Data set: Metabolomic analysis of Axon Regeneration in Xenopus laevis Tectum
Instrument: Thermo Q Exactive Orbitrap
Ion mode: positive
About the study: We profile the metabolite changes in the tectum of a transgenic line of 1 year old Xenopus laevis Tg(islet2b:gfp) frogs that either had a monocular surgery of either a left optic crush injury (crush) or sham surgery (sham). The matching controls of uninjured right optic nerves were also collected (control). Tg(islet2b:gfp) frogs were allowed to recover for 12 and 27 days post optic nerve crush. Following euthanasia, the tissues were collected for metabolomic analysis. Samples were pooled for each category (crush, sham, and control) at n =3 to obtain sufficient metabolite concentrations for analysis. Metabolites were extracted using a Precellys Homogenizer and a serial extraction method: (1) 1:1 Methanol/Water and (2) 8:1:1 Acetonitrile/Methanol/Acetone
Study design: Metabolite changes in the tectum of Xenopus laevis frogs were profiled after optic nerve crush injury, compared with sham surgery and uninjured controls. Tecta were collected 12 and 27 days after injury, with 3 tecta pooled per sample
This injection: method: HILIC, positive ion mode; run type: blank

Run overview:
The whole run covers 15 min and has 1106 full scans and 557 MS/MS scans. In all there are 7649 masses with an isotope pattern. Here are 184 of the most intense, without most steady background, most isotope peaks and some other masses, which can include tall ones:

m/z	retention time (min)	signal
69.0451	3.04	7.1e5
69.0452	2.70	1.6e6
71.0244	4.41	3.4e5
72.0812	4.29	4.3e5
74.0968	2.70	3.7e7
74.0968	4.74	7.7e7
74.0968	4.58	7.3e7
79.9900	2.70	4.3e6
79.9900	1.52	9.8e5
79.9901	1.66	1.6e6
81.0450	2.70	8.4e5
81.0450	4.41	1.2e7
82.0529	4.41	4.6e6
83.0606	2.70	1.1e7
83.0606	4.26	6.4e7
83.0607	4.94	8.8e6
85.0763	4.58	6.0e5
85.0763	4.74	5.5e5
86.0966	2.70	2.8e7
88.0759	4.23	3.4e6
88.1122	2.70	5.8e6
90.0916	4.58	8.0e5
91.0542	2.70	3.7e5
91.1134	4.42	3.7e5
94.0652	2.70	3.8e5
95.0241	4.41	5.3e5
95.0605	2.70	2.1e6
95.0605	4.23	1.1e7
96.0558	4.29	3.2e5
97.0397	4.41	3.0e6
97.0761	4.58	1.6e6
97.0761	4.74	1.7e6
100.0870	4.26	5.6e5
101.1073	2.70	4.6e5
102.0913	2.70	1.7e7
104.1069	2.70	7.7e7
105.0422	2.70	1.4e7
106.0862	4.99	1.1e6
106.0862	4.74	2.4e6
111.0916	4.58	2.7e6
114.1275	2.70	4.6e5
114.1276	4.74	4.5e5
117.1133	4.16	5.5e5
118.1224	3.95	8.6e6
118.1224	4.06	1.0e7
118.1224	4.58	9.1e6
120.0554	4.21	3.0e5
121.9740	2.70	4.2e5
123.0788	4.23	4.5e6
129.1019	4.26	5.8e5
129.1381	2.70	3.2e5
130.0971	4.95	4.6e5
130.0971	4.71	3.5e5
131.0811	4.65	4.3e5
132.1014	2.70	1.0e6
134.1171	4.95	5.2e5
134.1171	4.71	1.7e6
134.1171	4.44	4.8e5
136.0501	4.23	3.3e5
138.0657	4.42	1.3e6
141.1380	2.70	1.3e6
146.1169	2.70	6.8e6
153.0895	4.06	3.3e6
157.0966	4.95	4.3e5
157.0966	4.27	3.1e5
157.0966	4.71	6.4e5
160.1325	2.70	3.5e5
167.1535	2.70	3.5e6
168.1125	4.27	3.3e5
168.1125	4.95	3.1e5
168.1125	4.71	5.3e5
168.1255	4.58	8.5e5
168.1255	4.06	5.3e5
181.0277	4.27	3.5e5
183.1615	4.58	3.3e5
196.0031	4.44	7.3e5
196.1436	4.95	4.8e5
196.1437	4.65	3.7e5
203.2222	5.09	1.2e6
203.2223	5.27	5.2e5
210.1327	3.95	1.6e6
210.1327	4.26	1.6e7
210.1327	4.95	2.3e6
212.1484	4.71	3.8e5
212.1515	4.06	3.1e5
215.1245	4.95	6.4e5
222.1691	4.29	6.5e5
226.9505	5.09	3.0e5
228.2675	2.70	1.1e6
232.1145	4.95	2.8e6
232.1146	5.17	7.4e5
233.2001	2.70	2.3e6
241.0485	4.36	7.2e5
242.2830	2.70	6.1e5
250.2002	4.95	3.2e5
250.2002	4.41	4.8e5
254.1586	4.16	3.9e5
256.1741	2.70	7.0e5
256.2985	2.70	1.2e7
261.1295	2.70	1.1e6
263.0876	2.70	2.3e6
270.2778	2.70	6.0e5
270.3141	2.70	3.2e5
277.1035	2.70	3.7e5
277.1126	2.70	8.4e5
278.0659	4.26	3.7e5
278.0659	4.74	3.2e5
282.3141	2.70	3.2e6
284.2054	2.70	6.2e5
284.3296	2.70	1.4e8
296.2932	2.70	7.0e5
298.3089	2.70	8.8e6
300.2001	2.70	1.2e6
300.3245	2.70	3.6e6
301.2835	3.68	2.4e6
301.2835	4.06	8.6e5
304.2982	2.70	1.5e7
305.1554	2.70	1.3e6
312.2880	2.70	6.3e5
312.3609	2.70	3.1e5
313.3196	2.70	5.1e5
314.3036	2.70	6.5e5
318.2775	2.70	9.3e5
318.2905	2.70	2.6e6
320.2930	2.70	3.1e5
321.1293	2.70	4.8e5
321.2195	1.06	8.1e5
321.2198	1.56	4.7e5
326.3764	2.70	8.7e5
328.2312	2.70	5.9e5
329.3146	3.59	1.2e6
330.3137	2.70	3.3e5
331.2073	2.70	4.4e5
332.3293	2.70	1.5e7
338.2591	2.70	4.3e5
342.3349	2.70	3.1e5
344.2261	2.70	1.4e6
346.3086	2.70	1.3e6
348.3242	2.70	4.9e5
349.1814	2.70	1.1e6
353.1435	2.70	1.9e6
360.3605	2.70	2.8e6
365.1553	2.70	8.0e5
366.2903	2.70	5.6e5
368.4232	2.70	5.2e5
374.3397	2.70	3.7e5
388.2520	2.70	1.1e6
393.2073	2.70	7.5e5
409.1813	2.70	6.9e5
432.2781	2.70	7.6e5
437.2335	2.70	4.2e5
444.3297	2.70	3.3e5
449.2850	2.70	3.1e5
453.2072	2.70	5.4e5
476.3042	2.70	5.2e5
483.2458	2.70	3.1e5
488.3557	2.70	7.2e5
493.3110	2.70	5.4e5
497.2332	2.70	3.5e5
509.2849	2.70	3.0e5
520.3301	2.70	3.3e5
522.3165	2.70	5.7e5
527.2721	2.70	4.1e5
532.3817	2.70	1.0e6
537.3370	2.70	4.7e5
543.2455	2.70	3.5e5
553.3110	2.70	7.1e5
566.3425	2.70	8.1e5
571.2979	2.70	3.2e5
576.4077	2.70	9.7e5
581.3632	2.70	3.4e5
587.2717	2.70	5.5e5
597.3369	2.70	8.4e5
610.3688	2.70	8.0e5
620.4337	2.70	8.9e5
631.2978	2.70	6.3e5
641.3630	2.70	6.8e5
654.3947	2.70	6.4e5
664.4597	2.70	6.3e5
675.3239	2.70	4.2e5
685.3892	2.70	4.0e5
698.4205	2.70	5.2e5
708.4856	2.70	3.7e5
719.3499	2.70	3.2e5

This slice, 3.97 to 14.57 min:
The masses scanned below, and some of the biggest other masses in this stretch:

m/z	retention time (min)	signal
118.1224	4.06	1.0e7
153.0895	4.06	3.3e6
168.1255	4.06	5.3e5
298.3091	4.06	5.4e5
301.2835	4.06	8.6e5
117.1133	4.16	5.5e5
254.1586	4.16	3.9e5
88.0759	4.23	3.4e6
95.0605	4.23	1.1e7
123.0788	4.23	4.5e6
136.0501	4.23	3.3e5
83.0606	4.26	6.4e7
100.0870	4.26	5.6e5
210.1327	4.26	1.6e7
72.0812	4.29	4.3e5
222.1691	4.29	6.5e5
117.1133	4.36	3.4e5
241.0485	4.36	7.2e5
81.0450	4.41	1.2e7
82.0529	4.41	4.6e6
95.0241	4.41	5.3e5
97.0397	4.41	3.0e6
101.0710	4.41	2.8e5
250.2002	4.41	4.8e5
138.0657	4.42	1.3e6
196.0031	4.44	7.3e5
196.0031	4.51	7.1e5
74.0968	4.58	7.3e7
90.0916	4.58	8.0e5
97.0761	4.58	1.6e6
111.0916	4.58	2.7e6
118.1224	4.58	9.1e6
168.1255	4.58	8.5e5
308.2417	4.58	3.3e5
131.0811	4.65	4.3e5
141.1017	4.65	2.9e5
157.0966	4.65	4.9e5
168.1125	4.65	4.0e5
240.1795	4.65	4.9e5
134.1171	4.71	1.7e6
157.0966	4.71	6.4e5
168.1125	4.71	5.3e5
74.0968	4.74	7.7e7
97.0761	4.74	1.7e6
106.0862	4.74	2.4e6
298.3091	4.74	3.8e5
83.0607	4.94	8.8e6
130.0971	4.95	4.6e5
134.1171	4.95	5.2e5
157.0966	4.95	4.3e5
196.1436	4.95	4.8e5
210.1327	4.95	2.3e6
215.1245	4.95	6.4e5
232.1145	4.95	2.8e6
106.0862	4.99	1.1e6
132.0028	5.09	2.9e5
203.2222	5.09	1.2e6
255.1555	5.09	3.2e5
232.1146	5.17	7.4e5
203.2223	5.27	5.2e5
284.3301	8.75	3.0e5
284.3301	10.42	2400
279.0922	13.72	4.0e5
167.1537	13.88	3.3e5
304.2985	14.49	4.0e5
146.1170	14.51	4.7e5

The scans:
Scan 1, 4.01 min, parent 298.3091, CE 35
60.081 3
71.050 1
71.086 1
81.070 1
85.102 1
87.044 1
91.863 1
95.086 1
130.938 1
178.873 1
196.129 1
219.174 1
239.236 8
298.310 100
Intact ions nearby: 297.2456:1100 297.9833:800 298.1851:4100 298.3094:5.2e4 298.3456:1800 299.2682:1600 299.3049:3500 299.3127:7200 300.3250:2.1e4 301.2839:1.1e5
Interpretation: The ion is C19H40NO+. Estimated probability 0.98.
Structure candidates for C19H40NO [M]+, most likely first: 0.13 trimethyl(5-oxohexadecyl)azanium, CCCCCCCCCCCC(=O)CCCC[N+](C)(C)C; 0.06 CCCCCCCCCCCCC(=O)CCC[N+](C)(C)C (in silico); 0.81 none of these
Peak formulas, by exact mass: m/z 60.081 C3H10N+; m/z 71.050 C4H7O+; m/z 71.086 C5H11+; m/z 81.070 C6H9+; m/z 85.102 C6H13+; m/z 95.086 C7H11+; m/z 239.236 C16H31O+ (loss of C3H9N); m/z 298.310 precursor

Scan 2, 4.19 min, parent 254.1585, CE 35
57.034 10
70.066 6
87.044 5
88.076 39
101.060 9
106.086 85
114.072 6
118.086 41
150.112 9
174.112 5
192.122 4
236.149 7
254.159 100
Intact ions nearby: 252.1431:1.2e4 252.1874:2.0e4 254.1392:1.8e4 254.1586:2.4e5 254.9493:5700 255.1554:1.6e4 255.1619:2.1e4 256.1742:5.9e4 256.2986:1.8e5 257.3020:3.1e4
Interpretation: The ion is C10H24NO6+. Estimated probability 1.00.
Peak formulas, by exact mass: m/z 57.034 C3H5O+; m/z 70.066 C4H8N+; m/z 87.044 C4H7O2+; m/z 88.076 C4H10NO+ (loss of C6H14O5); m/z 101.060 C5H9O2+; m/z 106.086 C4H12NO2+ (loss of C6H12O4); m/z 118.086 C5H12NO2+ (loss of C5H12O4); m/z 150.112 C6H16NO3+ (loss of C4H8O3); m/z 174.112 C8H16NO3+; m/z 192.122 C8H18NO4+ (loss of C2H6O2); m/z 236.149 C10H22NO5+ (loss of H2O); m/z 254.159 precursor

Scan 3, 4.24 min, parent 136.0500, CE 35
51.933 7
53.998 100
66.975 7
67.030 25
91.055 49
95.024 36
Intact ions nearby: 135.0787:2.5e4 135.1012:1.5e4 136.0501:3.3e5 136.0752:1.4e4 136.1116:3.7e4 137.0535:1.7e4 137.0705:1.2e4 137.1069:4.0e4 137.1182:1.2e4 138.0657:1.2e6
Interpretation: The ion is C6H6N3O+. Estimated probability 0.97.
Peak formulas, by exact mass: m/z 53.998 C2NO+ (loss of C4H6N2); m/z 67.030 C3H3N2+ (loss of C3H3NO); m/z 95.024 C4H3N2O+ (loss of C2H3N)

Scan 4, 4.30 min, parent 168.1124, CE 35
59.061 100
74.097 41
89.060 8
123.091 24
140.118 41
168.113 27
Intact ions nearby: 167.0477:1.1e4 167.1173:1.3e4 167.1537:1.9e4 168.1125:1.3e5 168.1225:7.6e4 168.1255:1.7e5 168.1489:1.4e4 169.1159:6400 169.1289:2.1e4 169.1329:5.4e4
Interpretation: The ion is C8H14N3O+. Estimated probability 0.95.
Peak formulas, by exact mass: m/z 59.061 C2H7N2+ (loss of C6H7NO); m/z 74.097 C4H12N+ (loss of C4H2N2O); m/z 123.091 C7H11N2+ (loss of CH3NO); m/z 140.118 C7H14N3+ (loss of CO); m/z 168.113 precursor

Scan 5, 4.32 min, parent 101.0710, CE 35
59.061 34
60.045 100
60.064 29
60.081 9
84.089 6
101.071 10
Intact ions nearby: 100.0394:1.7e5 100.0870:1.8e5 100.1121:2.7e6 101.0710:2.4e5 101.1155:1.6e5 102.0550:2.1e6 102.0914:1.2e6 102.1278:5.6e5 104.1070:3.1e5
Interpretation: Best ion formula, uncertain: C4H9N2O+. Estimated probability 0.52.
Peak formulas, by exact mass: m/z 59.061 C2H7N2+ (loss of C2H2O); m/z 60.045 C2H6NO+ (loss of C2H3N); m/z 101.071 precursor

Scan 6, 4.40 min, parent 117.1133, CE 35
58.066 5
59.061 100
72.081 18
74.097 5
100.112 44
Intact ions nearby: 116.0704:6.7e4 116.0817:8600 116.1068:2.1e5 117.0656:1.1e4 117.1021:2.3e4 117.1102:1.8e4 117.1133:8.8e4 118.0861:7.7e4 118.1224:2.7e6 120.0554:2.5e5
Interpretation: The ion is C4H13N4+. Estimated probability 0.90.
Peak formulas, by exact mass: m/z 58.066 C3H8N+ (loss of CH5N3); m/z 59.061 C2H7N2+ (loss of C2H6N2)

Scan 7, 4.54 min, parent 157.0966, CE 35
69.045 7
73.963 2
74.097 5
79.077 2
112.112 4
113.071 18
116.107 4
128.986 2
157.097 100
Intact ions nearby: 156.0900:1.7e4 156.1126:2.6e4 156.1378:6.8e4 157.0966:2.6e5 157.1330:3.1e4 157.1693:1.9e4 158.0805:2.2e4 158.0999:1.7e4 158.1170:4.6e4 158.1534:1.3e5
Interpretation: The ion is C7H13N2O2+. Estimated probability 0.99.
Structure candidates, most likely first: 0.05 2-[3-(2-hydroxyethyl)imidazol-3-ium-1-yl]ethanol, OCCn1cc[n+](CCO)c1 as [M]+; 0.05 2-(2-imidazol-1-ylethoxy)ethanol, OCCOCCn1ccnc1 as [M+H]+; 0.90 none of these
Peak formulas, by exact mass: m/z 69.045 C3H5N2+ (loss of C4H8O2); m/z 74.097 C4H12N+ (loss of C3HNO2); m/z 113.071 C5H9N2O+ (loss of C2H4O); m/z 157.097 precursor

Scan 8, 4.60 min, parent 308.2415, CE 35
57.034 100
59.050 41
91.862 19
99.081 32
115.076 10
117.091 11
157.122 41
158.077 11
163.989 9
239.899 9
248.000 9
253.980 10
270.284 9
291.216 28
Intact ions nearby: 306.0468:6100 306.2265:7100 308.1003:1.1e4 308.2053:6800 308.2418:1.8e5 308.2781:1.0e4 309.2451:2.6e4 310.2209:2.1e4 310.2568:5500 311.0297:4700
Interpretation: Ion C15H34NO5+, likely [M+NH4]+ of C15H30O5; structure open. Estimated probability 0.95.
Structure candidates for C15H30O5 [M+NH4]+, most likely first: 0.44 C=CCOCC(C)OCC(C)OCC(C)OCC(C)O; 0.09 2-[2-[2-(2-prop-2-enoxypropoxy)propoxy]propoxy]propan-1-ol, C=CCOC(C)COC(C)COC(C)COC(C)CO; 0.03 CC1COC(C)COC(C)COC(C)COC(C)CO1 (in silico); 0.44 none of these
Peak formulas, by exact mass: m/z 57.034 C3H5O+; m/z 59.050 C3H7O+; m/z 99.081 C6H11O+; m/z 115.076 C6H11O2+; m/z 117.091 C6H13O2+ (loss of C9H21NO3); m/z 157.122 C9H17O2+; m/z 291.216 C15H31O5+ (loss of NH3)

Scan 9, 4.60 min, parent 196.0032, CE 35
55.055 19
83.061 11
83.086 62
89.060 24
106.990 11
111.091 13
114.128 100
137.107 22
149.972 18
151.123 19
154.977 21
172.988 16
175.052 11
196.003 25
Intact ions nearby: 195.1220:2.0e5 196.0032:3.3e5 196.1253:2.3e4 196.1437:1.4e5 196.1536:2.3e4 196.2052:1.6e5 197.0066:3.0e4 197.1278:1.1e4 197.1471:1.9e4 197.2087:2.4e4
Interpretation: Unassigned. The spectrum may be mixed.

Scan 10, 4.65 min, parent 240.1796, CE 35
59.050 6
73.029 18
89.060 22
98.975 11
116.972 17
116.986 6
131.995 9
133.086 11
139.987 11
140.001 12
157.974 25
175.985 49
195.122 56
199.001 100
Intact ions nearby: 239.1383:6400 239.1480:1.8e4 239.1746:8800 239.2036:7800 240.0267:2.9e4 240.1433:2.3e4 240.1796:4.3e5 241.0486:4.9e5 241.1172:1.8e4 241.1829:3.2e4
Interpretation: Ion C10H26NO5+, likely [M+NH4]+ of C10H22O5; structure open. Some main peaks are unassigned, so the spectrum may be mixed.

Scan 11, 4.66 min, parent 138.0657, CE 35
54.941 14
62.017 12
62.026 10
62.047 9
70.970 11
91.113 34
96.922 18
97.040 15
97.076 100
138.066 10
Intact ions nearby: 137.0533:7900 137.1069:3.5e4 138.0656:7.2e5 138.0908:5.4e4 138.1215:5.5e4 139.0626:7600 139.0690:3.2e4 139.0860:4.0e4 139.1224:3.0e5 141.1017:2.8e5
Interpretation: No confident match or formula.

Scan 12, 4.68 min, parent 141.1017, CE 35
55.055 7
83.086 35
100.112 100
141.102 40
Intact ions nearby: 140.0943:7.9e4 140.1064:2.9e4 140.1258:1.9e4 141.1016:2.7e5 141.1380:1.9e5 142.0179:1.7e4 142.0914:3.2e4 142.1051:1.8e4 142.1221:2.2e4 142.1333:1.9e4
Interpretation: Best ion formula, uncertain: C7H13N2O+.

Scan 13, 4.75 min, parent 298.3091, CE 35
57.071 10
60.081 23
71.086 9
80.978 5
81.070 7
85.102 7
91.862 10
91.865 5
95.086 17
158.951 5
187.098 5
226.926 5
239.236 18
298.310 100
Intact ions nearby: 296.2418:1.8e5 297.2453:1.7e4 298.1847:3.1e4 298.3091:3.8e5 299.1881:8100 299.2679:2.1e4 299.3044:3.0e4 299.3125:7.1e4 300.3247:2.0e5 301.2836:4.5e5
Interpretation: The ion is C19H40NO+. Estimated probability 0.98.
Structure candidates for C19H40NO [M]+, most likely first: 0.13 trimethyl(5-oxohexadecyl)azanium, CCCCCCCCCCCC(=O)CCCC[N+](C)(C)C; 0.06 CCCCCCCCCCCCC(=O)CCC[N+](C)(C)C (in silico); 0.81 none of these
Peak formulas, by exact mass: m/z 57.071 C4H9+; m/z 60.081 C3H10N+; m/z 71.086 C5H11+; m/z 81.070 C6H9+; m/z 85.102 C6H13+; m/z 95.086 C7H11+; m/z 239.236 C16H31O+ (loss of C3H9N); m/z 298.310 precursor

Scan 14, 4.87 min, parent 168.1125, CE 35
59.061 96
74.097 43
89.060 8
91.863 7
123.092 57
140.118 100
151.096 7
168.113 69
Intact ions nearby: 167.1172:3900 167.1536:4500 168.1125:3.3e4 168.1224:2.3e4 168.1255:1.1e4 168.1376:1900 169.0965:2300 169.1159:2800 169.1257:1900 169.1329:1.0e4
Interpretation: The ion is C8H14N3O+. Estimated probability 0.95.
Peak formulas, by exact mass: m/z 59.061 C2H7N2+ (loss of C6H7NO); m/z 74.097 C4H12N+ (loss of C4H2N2O); m/z 123.092 C7H11N2+ (loss of CH3NO); m/z 140.118 C7H14N3+ (loss of CO); m/z 168.113 precursor

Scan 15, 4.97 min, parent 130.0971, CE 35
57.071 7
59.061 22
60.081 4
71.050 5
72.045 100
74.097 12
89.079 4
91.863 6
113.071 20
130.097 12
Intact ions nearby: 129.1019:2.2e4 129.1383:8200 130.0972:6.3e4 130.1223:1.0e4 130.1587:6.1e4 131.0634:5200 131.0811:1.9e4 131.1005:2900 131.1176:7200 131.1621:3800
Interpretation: The ion is C5H12N3O+. Estimated probability 0.99.
Peak formulas, by exact mass: m/z 57.071 C4H9+ (loss of CH3N3O); m/z 59.061 C2H7N2+ (loss of C3H5NO); m/z 60.081 C3H10N+ (loss of C2H2N2O); m/z 71.050 C4H7O+ (loss of CH5N3); m/z 72.045 C3H6NO+ (loss of C2H6N2); m/z 74.097 C4H12N+ (loss of CN2O); m/z 113.071 C5H9N2O+ (loss of NH3); m/z 130.097 precursor

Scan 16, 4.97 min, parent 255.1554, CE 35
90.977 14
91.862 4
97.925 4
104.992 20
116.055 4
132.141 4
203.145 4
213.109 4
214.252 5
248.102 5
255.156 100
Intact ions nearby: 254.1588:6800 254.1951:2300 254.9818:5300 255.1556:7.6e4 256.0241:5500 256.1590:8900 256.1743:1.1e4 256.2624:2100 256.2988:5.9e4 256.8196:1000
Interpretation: Best ion formula, uncertain: C12H24NaO4+. Another ion of the same compound would help confirm this.

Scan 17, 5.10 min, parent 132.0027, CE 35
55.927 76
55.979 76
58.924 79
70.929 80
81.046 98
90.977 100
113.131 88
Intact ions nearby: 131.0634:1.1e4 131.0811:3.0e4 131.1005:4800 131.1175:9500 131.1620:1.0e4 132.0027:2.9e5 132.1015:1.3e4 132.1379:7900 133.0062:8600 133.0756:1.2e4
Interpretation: Reads as inorganic or metal-containing ion. Estimated probability 0.65.

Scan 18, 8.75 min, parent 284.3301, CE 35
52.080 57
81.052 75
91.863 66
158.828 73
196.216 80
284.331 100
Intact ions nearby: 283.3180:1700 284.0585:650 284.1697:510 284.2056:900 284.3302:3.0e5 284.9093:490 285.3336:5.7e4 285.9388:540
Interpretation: The ion is C19H42N+. This scan alone may not settle the call. Some main peaks are unassigned, so the spectrum may be mixed.

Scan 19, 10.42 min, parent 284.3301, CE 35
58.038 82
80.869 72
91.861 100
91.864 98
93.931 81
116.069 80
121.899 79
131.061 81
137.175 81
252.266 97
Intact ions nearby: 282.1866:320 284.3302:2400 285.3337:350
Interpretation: Best ion formula, uncertain: C19H42N+. Some main peaks are unassigned, so the spectrum may be mixed.

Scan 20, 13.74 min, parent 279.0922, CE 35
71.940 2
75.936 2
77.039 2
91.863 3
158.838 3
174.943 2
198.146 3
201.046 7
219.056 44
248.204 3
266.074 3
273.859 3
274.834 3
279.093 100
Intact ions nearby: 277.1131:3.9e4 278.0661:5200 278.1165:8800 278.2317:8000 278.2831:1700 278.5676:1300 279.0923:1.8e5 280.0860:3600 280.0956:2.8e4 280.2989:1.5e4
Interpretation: Best ion formula, uncertain: C18H16OP+.

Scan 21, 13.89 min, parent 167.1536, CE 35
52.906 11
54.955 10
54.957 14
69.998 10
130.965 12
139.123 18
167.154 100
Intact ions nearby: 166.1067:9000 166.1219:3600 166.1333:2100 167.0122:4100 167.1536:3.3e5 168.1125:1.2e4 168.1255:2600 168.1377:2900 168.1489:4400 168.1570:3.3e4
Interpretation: Best ion formula, uncertain: C10H19N2+. This scan alone may not settle the call.

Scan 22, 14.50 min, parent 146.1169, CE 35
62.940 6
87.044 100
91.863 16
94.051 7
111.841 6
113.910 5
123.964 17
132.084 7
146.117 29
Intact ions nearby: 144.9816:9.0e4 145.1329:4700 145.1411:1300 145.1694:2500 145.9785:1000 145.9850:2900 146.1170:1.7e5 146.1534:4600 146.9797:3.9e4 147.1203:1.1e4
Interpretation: The ion is C7H16NO2+. Estimated probability 0.97.
Peak formulas, by exact mass: m/z 87.044 C4H7O2+ (loss of C3H9N); m/z 146.117 precursor

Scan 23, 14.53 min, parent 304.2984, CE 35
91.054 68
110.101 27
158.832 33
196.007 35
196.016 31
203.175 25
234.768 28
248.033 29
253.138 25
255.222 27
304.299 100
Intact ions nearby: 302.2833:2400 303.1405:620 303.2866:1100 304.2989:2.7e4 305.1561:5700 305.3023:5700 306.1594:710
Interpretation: The ion is C21H38N+. This scan alone may not settle the call. Some main peaks are unassigned, so the spectrum may be mixed.

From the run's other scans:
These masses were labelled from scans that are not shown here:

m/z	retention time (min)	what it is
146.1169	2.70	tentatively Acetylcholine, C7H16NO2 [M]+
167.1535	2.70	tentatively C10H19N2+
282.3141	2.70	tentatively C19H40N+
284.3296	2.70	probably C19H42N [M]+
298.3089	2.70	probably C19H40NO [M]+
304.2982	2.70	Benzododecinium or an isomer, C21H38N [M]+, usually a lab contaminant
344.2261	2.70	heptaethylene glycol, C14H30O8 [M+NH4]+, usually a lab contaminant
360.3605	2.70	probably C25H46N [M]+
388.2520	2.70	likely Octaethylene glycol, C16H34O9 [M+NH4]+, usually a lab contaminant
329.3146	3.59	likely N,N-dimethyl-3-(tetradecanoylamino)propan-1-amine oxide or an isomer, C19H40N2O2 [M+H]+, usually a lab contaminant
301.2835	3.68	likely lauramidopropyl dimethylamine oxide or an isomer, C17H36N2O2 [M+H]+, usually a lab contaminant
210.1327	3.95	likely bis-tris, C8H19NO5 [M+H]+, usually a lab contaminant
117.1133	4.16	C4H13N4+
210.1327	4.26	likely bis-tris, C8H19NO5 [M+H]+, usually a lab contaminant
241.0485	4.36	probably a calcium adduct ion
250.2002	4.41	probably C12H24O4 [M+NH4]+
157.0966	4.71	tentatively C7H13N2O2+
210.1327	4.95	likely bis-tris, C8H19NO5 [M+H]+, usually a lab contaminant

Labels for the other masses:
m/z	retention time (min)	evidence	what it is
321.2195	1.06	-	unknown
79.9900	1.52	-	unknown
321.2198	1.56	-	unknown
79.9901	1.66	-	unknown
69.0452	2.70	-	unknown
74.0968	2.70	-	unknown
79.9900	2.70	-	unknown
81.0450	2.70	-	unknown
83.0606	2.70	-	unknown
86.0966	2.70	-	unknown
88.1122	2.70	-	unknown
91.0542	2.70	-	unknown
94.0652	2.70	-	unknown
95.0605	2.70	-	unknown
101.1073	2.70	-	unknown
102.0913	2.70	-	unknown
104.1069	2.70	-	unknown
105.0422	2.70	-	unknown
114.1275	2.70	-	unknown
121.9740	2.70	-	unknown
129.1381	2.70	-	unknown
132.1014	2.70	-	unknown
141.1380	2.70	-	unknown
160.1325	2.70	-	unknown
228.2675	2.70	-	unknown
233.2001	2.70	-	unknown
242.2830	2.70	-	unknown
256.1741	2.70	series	likely a PEG-type polymer or detergent, in a series 44.026 Da apart in neutral mass
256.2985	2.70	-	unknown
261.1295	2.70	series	likely a PEG-type polymer or detergent, in a series 44.026 Da apart in neutral mass
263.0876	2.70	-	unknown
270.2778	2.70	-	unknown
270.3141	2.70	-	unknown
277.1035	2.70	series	likely a PEG-type polymer or detergent, in a series 44.026 Da apart in neutral mass
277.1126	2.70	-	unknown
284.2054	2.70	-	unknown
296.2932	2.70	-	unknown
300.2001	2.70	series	likely a PEG-type polymer or detergent, in a series 44.026 Da apart in neutral mass
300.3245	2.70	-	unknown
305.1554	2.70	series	likely a PEG-type polymer or detergent, in a series 44.026 Da apart in neutral mass
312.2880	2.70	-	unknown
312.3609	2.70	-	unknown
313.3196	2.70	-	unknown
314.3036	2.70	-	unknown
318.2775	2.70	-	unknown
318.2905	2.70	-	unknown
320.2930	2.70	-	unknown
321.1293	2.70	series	likely a PEG-type polymer or detergent, in a series 44.026 Da apart in neutral mass
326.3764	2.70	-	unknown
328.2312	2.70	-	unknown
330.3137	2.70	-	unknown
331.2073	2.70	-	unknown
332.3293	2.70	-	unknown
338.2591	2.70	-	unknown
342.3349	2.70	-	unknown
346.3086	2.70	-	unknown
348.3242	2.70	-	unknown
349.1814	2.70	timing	probably [M+Na]+ of the molecule that gives 344.2261 (heptaethylene glycol), usually a lab contaminant
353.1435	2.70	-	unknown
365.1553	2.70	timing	probably [M+K]+ of the molecule that gives 344.2261 (heptaethylene glycol), usually a lab contaminant
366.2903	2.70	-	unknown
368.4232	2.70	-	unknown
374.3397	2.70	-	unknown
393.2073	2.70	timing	probably [M+Na]+ of the molecule that gives 388.2520 (likely Octaethylene glycol), usually a lab contaminant
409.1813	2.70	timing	probably [M+K]+ of the molecule that gives 388.2520 (likely Octaethylene glycol), usually a lab contaminant
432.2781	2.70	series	likely a PEG-type polymer or detergent, in a series 44.026 Da apart in neutral mass
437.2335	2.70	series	likely a PEG-type polymer or detergent, in a series 44.026 Da apart in neutral mass
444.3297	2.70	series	likely a PEG-type polymer or detergent, in a series 44.026 Da apart in neutral mass
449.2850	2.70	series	likely a PEG-type polymer or detergent, in a series 44.026 Da apart in neutral mass
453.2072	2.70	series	likely a PEG-type polymer or detergent, in a series 44.026 Da apart in neutral mass
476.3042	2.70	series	likely a PEG-type polymer or detergent, in a series 44.026 Da apart in neutral mass
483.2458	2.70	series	likely a PEG-type polymer or detergent, in a series 44.026 Da apart in neutral mass
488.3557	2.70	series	likely a PEG-type polymer or detergent, in a series 44.026 Da apart in neutral mass
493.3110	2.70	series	likely a PEG-type polymer or detergent, in a series 44.026 Da apart in neutral mass
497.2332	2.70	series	likely a PEG-type polymer or detergent, in a series 44.026 Da apart in neutral mass
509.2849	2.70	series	likely a PEG-type polymer or detergent, in a series 44.026 Da apart in neutral mass
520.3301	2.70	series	likely a PEG-type polymer or detergent, in a series 44.026 Da apart in neutral mass
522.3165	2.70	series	likely a PEG-type polymer or detergent, in a series 44.026 Da apart in neutral mass
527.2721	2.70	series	likely a PEG-type polymer or detergent, in a series 44.026 Da apart in neutral mass
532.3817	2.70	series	likely a PEG-type polymer or detergent, in a series 44.026 Da apart in neutral mass
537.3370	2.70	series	likely a PEG-type polymer or detergent, in a series 44.026 Da apart in neutral mass
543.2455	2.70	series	likely a PEG-type polymer or detergent, in a series 44.026 Da apart in neutral mass
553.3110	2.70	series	likely a PEG-type polymer or detergent, in a series 44.026 Da apart in neutral mass
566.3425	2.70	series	likely a PEG-type polymer or detergent, in a series 44.026 Da apart in neutral mass
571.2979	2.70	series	likely a PEG-type polymer or detergent, in a series 44.026 Da apart in neutral mass
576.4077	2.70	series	likely a PEG-type polymer or detergent, in a series 44.026 Da apart in neutral mass
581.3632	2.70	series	likely a PEG-type polymer or detergent, in a series 44.026 Da apart in neutral mass
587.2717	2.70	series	likely a PEG-type polymer or detergent, in a series 44.026 Da apart in neutral mass
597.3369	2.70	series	likely a PEG-type polymer or detergent, in a series 44.026 Da apart in neutral mass
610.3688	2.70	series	likely a PEG-type polymer or detergent, in a series 44.026 Da apart in neutral mass
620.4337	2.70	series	likely a PEG-type polymer or detergent, in a series 44.026 Da apart in neutral mass
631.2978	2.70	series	likely a PEG-type polymer or detergent, in a series 44.026 Da apart in neutral mass
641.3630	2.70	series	likely a PEG-type polymer or detergent, in a series 44.026 Da apart in neutral mass
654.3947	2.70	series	likely a PEG-type polymer or detergent, in a series 44.026 Da apart in neutral mass
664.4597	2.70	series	likely a PEG-type polymer or detergent, in a series 44.026 Da apart in neutral mass
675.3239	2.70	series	likely a PEG-type polymer or detergent, in a series 44.026 Da apart in neutral mass
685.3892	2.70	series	likely a PEG-type polymer or detergent, in a series 44.026 Da apart in neutral mass
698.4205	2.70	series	likely a PEG-type polymer or detergent, in a series 44.026 Da apart in neutral mass
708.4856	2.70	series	likely a PEG-type polymer or detergent, in a series 44.026 Da apart in neutral mass
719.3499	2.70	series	likely a PEG-type polymer or detergent, in a series 44.026 Da apart in neutral mass
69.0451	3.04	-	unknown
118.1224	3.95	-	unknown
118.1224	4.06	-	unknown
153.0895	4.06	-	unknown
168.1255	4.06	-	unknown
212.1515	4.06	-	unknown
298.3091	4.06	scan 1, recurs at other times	C19H40NO+ (perhaps background, or a peak's tail)
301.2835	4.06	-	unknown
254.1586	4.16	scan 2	C10H24NO6+
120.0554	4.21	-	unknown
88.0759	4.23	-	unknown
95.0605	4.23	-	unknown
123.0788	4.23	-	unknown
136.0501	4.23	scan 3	C6H6N3O+
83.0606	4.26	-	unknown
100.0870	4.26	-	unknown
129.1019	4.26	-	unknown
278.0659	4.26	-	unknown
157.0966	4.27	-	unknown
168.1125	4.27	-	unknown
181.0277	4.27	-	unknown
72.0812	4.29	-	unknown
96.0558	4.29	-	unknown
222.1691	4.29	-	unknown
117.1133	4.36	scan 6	C4H13N4+
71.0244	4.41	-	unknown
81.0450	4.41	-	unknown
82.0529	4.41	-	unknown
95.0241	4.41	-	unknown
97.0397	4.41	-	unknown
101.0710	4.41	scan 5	tentatively C4H9N2O+
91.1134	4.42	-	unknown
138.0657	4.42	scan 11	unknown
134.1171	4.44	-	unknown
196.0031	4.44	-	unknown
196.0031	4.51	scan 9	unknown
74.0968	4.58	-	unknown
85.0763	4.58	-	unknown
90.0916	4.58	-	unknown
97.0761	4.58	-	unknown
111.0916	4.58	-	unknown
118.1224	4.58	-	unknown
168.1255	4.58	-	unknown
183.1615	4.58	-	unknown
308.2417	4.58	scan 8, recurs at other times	probably C15H30O5 [M+NH4]+ (perhaps background, or a peak's tail)
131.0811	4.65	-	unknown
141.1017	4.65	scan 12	tentatively C7H13N2O+
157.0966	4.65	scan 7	C7H13N2O2+
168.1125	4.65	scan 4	C8H14N3O+
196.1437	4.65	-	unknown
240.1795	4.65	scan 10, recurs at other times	probably C10H22O5 [M+NH4]+ (the spectrum may be mixed) (perhaps background, or a peak's tail)
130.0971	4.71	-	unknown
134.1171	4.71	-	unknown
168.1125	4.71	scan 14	C8H14N3O+
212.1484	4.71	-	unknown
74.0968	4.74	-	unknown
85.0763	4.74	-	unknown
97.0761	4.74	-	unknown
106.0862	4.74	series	likely a PEG-type polymer or detergent, in a series 44.026 Da apart in neutral mass
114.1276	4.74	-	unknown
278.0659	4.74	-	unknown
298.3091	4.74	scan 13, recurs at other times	C19H40NO+ (perhaps background, or a peak's tail)
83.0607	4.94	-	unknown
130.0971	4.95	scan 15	C5H12N3O+
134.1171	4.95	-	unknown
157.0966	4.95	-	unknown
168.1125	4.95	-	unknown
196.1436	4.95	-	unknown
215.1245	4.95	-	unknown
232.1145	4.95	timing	probably [M+Na]+ of the molecule that gives 210.1327 (likely bis-tris), usually a lab contaminant
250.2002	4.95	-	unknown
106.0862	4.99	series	likely a PEG-type polymer or detergent, in a series 44.026 Da apart in neutral mass
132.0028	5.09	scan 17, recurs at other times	probably an inorganic or metal-containing ion (perhaps background, or a peak's tail)
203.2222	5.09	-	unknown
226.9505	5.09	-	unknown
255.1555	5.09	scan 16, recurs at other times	tentatively C12H24NaO4+ (perhaps background, or a peak's tail)
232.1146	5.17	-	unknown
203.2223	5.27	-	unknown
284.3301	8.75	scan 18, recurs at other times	probably C19H42N+ (the spectrum may be mixed) (perhaps background, or a peak's tail)
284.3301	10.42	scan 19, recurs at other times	tentatively C19H42N+ (the spectrum may be mixed) (perhaps background, or a peak's tail)
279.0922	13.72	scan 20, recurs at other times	tentatively C18H16OP+ (perhaps background, or a peak's tail)
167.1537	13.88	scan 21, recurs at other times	tentatively C10H19N2+ (perhaps background, or a peak's tail)
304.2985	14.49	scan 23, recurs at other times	probably C21H38N+ (the spectrum may be mixed) (perhaps background, or a peak's tail)
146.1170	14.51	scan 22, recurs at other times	C7H16NO2+ (perhaps background, or a peak's tail)

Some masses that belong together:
- At 2.70 min, 3 masses probably come from one molecule, heptaethylene glycol (C14H30O8), usually a lab contaminant: 344.2261 [M+NH4]+, 349.1814 [M+Na]+ and 365.1553 [M+K]+.
- At 2.70 min, 3 masses probably come from one molecule, likely Octaethylene glycol (C16H34O9), usually a lab contaminant: 388.2520 [M+NH4]+, 393.2073 [M+Na]+ and 409.1813 [M+K]+.
- At 4.95 min, 2 masses probably come from one molecule, likely bis-tris (C8H19NO5), usually a lab contaminant: 210.1327 [M+H]+ and 232.1145 [M+Na]+.